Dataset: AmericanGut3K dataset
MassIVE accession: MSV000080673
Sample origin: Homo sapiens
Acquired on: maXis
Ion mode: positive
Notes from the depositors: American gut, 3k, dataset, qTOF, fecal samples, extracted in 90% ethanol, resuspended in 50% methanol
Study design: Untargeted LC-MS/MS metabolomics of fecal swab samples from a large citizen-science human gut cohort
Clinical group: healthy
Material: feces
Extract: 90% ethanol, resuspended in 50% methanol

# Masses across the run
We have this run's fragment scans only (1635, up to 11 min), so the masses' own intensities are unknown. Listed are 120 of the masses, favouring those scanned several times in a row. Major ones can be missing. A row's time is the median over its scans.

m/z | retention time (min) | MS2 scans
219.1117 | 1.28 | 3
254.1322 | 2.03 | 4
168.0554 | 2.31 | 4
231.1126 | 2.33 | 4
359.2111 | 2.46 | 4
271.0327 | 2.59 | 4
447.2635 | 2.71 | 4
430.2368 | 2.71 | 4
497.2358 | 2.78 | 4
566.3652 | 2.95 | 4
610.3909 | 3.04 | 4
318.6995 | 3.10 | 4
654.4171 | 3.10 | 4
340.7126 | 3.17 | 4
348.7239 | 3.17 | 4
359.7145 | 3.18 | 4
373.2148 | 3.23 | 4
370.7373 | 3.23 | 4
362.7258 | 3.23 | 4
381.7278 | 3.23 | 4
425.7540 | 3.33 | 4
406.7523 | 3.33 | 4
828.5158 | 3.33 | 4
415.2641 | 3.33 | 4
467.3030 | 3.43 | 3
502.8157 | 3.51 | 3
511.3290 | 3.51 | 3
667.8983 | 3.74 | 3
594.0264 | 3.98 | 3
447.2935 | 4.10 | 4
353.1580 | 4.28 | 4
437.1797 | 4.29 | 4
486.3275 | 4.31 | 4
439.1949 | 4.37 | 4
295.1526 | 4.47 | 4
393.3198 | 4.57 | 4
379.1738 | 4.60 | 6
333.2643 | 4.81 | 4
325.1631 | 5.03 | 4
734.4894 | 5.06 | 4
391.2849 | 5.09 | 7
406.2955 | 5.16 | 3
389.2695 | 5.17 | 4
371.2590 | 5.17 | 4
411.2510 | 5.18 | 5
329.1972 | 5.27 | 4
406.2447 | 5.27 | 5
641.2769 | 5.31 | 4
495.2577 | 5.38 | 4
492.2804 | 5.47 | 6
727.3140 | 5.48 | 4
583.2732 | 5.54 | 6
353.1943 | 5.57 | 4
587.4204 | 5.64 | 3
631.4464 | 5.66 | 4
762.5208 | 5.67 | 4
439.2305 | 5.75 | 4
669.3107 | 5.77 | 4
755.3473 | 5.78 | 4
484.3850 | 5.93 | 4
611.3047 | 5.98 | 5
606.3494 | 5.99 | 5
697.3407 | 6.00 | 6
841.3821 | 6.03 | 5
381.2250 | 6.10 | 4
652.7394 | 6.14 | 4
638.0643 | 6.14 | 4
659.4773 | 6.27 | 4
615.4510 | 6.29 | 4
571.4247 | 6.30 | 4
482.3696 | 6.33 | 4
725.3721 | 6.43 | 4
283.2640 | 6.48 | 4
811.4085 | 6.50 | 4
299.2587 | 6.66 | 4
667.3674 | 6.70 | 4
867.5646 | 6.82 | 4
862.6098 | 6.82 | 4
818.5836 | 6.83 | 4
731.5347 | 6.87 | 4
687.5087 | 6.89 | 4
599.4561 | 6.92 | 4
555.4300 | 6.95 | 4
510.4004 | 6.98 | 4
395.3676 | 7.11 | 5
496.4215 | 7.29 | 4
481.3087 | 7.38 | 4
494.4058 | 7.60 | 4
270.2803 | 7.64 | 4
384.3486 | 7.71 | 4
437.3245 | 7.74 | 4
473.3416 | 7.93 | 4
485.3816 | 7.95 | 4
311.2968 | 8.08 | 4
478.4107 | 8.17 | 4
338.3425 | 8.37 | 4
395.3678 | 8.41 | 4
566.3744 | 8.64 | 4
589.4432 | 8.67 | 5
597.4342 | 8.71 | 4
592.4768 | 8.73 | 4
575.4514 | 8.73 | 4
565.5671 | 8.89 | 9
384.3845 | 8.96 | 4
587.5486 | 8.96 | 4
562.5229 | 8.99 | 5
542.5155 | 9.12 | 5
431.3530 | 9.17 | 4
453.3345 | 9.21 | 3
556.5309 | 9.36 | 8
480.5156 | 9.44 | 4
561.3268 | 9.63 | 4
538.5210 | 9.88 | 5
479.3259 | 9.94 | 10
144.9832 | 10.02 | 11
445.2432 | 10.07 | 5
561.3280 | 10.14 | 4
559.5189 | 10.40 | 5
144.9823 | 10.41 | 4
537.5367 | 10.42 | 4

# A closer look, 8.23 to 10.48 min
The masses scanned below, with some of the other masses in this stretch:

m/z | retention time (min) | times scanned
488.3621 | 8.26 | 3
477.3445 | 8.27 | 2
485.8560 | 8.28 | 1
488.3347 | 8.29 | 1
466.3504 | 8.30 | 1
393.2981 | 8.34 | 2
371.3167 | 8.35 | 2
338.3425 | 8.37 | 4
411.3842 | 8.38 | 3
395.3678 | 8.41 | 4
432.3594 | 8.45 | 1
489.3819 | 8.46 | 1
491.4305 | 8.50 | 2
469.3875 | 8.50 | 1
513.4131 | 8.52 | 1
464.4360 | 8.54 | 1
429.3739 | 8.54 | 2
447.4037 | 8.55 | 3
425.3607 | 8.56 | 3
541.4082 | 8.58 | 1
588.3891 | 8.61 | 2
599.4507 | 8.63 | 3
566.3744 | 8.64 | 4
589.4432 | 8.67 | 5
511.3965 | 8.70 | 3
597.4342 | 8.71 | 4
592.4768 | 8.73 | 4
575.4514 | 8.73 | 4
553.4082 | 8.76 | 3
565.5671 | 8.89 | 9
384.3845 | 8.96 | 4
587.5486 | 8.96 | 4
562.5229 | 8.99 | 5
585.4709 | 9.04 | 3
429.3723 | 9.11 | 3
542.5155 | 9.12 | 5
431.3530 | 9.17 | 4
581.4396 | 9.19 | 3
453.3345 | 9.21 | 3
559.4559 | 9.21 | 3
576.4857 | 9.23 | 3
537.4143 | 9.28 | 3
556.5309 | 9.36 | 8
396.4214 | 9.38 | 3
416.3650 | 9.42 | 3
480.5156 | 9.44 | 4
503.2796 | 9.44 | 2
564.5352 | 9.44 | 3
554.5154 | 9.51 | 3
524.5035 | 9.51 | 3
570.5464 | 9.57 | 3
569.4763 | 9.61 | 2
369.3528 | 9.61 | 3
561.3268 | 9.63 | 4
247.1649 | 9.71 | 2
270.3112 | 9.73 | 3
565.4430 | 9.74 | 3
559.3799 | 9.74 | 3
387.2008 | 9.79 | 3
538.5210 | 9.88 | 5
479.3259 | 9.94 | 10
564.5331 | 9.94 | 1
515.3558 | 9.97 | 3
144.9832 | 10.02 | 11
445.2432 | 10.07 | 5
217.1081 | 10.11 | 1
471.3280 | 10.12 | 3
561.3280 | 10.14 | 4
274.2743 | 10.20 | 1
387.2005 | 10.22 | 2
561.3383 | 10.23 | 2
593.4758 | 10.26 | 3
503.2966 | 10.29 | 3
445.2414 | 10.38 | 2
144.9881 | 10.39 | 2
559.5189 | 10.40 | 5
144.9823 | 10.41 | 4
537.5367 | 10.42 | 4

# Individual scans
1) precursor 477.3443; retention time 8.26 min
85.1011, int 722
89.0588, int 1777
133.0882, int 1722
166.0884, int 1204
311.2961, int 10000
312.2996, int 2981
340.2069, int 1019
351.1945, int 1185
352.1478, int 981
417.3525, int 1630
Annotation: Ion formula probably C25H49O8+. A better scan would help confirm this.

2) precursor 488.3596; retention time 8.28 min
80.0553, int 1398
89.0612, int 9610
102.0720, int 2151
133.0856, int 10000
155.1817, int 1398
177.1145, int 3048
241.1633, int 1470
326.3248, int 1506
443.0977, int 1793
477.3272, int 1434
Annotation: Ion formula probably C26H50NO7+. A better scan would help confirm this.

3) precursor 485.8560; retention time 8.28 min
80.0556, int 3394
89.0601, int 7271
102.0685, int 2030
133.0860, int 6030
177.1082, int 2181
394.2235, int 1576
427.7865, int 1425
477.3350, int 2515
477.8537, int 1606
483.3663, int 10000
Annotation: Small ions: 89.0601 C4H9O2+. Commonly read as 89.0601 (polyethylene glycol unit), though other structures fit. No formula scored well. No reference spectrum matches.

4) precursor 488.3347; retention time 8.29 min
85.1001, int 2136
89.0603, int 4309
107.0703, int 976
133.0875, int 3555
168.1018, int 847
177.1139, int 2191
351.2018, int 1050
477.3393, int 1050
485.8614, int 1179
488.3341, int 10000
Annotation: Small ions: 107.0703 C4H11O3+, 89.0603 C4H9O2+, 85.1001 C6H13+. Commonly read as 89.0603 (polyethylene glycol unit), though other structures fit. No formula scored well. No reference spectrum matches.

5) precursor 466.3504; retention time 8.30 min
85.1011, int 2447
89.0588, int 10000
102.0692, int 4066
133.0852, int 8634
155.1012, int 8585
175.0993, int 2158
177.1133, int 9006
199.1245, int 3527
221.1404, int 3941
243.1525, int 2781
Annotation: Ion formula probably C27H48NO5+. A better scan would help confirm this.
Peak formulas, by exact mass:
- m/z 175.0993 C11H13NO+•
- m/z 85.1011 C6H13+

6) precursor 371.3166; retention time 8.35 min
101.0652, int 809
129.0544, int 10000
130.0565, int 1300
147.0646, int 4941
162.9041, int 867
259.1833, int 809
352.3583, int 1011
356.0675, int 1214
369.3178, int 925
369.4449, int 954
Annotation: Ion formula probably C22H43O4+.
Peak formulas, by exact mass:
- m/z 147.0646 C6H11O4+
- m/z 129.0544 C6H9O3+

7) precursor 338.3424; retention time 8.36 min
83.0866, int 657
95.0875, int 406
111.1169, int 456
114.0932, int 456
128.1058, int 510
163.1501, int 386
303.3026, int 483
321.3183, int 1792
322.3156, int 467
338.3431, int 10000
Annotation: The ion is C22H44NO+.

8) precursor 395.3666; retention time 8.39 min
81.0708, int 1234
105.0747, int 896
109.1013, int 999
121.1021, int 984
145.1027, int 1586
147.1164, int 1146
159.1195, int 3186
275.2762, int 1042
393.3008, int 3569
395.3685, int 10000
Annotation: Ion formula probably C29H47+.

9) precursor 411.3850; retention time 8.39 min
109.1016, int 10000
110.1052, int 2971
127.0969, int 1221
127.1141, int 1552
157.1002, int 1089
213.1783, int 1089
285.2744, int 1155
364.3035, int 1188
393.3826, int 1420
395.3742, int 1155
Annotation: The ion is C26H51O3+. A better scan would help confirm this. Some main peaks are unassigned, so the spectrum may be mixed.

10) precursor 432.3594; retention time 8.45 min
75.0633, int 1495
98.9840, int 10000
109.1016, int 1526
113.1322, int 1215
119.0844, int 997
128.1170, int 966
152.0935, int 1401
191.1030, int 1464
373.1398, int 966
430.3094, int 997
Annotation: Small ions: 128.1170 C6H14N3+, 119.0844 C9H11+, 113.1322 C8H17+, 109.1016 C8H13+. No formula scored well. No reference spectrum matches.

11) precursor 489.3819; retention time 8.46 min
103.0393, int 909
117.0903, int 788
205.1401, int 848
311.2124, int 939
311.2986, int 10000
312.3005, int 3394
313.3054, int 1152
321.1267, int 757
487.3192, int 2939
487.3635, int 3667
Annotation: Ion formula probably C27H53O7+. A better scan would help confirm this.

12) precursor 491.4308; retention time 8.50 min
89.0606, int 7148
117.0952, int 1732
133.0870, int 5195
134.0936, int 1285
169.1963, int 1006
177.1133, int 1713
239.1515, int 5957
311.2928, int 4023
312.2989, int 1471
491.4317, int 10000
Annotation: The ion is C28H59O6+. A better scan would help confirm this.

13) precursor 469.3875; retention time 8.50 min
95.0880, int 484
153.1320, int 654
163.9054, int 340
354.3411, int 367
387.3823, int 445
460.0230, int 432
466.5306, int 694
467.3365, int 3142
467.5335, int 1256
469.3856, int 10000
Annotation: Ion formula probably C26H54NaO5+. Another ion of the same compound would help confirm this.

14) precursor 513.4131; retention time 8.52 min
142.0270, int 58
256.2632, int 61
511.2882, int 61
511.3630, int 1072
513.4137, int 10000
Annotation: Ion formula probably C28H58NaO6+. Another ion of the same compound would help confirm this.

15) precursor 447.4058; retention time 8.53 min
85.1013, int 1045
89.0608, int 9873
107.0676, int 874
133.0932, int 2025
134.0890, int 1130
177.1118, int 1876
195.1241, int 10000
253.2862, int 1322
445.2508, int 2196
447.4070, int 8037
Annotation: Small ions: 85.1013 C6H13+. No formula scored well. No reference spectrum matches.

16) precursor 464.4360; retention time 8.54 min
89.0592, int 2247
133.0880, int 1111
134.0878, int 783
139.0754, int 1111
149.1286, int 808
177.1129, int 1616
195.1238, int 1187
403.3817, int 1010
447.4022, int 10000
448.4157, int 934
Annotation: Small ions: 89.0592 C4H9O2+. Commonly read as 89.0592 (polyethylene glycol unit), though other structures fit. No formula scored well. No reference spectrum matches.

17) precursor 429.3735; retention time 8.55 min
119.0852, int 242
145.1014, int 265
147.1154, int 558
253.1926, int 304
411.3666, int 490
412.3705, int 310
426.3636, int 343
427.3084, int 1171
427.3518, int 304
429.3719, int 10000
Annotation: Ion formula probably C29H49O2+.

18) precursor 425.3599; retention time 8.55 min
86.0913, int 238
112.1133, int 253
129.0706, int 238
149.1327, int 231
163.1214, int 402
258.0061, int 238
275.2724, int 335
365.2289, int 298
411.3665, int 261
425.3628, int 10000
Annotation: Ion formula probably C26H49O4+. A better scan would help confirm this.

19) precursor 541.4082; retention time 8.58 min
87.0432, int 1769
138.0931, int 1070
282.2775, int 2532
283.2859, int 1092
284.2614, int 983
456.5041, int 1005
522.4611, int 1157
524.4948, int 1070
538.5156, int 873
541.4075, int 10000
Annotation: Small ions: 87.0432 C4H7O2+. No formula scored well. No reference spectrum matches.

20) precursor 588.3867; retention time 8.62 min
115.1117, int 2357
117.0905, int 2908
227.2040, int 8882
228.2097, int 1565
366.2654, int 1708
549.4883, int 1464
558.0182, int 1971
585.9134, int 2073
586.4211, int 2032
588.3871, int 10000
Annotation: No formula scored well. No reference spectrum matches.

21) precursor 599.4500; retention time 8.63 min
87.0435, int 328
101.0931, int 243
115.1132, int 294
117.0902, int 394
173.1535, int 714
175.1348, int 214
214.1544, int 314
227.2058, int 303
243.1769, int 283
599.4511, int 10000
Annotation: Ion formula probably C34H63O8+. A better scan would help confirm this.

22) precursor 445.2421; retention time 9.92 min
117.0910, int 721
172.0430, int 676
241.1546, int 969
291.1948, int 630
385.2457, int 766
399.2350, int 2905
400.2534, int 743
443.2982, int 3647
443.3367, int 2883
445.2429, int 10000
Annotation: Neutral losses: CH2O2 to 399.2350. Small ions: 117.0910 C6H13O2+. No formula scored well. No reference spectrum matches.

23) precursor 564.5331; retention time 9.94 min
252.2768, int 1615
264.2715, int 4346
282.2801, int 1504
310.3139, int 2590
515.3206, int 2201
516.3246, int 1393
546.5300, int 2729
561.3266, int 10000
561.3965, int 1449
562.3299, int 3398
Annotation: Ion formula probably C36H70NO3+. Some main peaks are unassigned, so the spectrum may be mixed.

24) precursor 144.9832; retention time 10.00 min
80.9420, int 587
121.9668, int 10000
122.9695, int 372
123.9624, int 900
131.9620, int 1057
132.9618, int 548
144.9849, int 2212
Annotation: Reads as inorganic or metal-containing ion.

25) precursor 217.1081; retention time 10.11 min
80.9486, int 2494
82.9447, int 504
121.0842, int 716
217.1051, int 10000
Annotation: Reads as inorganic or metal-containing ion. A better scan would help confirm this.

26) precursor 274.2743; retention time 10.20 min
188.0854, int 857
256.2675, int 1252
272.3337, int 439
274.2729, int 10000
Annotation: Ion formula probably C16H36NO2+.

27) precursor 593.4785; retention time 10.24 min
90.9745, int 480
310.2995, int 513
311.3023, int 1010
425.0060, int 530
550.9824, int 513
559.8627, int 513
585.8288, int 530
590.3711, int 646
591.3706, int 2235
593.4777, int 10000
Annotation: Ion formula probably C36H65O6+. A better scan would help confirm this.

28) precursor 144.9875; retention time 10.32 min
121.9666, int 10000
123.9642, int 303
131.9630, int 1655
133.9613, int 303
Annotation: Reads as inorganic or metal-containing ion.

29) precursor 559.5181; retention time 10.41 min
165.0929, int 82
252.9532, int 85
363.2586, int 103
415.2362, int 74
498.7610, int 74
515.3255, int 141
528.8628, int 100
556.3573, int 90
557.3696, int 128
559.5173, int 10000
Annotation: Ion formula probably C34H68N2NaO2+. Another ion of the same compound would help confirm this.

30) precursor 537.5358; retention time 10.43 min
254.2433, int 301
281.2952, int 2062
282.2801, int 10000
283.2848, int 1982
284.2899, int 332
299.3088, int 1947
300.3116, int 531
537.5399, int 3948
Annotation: [M+H]+ of C34H68N2O2; a weak lead is N-[2-(hexadecanoylamino)ethyl]hexadecanamide, CCCCCCCCCCCCCCCC(=O)NCCNC(=O)CCCCCCCCCCCCCCC or something close to it. Likely class: Fatty Acyls.
Peak formulas, by exact mass:
- m/z 537.5399 C34H69N2O2+ precursor
- m/z 282.2801 C18H36NO+
- m/z 281.2952 C18H37N2+

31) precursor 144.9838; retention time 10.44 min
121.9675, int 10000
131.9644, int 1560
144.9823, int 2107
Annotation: Ion formula probably C5H2N2NaS+. A better scan would help confirm this. Some main peaks are unassigned, so the spectrum may be mixed.

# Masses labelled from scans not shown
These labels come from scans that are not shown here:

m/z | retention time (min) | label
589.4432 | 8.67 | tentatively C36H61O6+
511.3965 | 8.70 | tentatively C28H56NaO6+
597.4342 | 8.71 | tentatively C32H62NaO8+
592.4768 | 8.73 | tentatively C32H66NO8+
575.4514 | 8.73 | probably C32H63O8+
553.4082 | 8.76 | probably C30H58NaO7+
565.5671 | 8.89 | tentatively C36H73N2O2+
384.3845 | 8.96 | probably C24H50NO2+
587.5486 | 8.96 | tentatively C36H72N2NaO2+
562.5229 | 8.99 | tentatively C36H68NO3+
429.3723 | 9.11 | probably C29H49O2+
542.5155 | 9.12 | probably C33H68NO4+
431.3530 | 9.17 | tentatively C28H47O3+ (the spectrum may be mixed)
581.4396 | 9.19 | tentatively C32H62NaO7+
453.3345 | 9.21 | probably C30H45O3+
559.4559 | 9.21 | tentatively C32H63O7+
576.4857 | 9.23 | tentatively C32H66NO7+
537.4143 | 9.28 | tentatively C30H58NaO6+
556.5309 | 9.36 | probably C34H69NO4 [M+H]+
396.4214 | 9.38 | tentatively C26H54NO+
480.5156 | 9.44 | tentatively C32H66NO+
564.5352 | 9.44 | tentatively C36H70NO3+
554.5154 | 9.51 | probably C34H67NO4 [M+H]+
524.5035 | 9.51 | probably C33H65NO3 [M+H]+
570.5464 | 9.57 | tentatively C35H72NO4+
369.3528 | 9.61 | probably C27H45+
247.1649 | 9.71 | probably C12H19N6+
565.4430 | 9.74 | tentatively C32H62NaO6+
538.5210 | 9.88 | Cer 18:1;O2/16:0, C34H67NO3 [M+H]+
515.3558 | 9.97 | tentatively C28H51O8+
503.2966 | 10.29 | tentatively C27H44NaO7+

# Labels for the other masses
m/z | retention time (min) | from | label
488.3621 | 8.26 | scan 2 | tentatively C26H50NO7+
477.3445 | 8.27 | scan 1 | tentatively C25H49O8+
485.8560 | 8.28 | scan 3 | unknown
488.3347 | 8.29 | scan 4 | unknown
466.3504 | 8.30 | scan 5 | tentatively C27H48NO5+
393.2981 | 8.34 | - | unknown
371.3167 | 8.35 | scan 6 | tentatively C22H43O4+
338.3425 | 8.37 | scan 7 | probably C22H44NO+
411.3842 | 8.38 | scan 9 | probably C26H51O3+ (the spectrum may be mixed)
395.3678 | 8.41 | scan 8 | tentatively C29H47+
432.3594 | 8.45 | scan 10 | unknown
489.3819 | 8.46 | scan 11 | tentatively C27H53O7+
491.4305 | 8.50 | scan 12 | probably C28H59O6+
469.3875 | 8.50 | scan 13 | tentatively C26H54NaO5+
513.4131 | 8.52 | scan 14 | tentatively C28H58NaO6+
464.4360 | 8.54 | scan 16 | unknown
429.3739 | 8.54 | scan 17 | tentatively C29H49O2+
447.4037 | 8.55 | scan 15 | unknown
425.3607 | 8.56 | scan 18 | tentatively C26H49O4+
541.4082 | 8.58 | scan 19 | unknown
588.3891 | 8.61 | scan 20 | unknown
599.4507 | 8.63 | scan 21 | tentatively C34H63O8+
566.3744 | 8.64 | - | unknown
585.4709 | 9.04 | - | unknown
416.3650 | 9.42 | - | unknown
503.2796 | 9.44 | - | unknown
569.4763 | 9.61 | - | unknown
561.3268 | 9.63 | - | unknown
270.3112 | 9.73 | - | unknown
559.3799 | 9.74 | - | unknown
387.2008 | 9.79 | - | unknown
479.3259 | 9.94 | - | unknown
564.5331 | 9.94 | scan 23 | tentatively C36H70NO3+ (the spectrum may be mixed)
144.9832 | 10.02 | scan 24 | probably an inorganic or metal-containing ion
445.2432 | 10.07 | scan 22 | unknown
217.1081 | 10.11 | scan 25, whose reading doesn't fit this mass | unknown
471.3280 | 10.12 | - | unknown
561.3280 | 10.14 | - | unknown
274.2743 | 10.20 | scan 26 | tentatively C16H36NO2+
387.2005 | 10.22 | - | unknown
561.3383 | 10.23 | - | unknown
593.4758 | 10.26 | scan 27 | tentatively C36H65O6+
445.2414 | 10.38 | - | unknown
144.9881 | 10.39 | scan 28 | probably an inorganic or metal-containing ion
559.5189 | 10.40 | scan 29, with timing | probably [M+Na]+ of the molecule that gives 537.5367 (tentatively N-[2-(hexadecanoylamino)ethyl]hexadecanamide or an isomer), usually a lab contaminant
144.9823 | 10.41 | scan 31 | tentatively C5H2N2NaS+ (the spectrum may be mixed)
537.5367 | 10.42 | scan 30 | tentatively N-[2-(hexadecanoylamino)ethyl]hexadecanamide or an isomer, C34H68N2O2 [M+H]+, usually a lab contaminant

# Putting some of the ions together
- At 10.42 min, 2 masses probably come from one molecule, tentatively N-[2-(hexadecanoylamino)ethyl]hexadecanamide or an isomer (C34H68N2O2), usually a lab contaminant: 537.5367 [M+H]+ and 559.5189 [M+Na]+.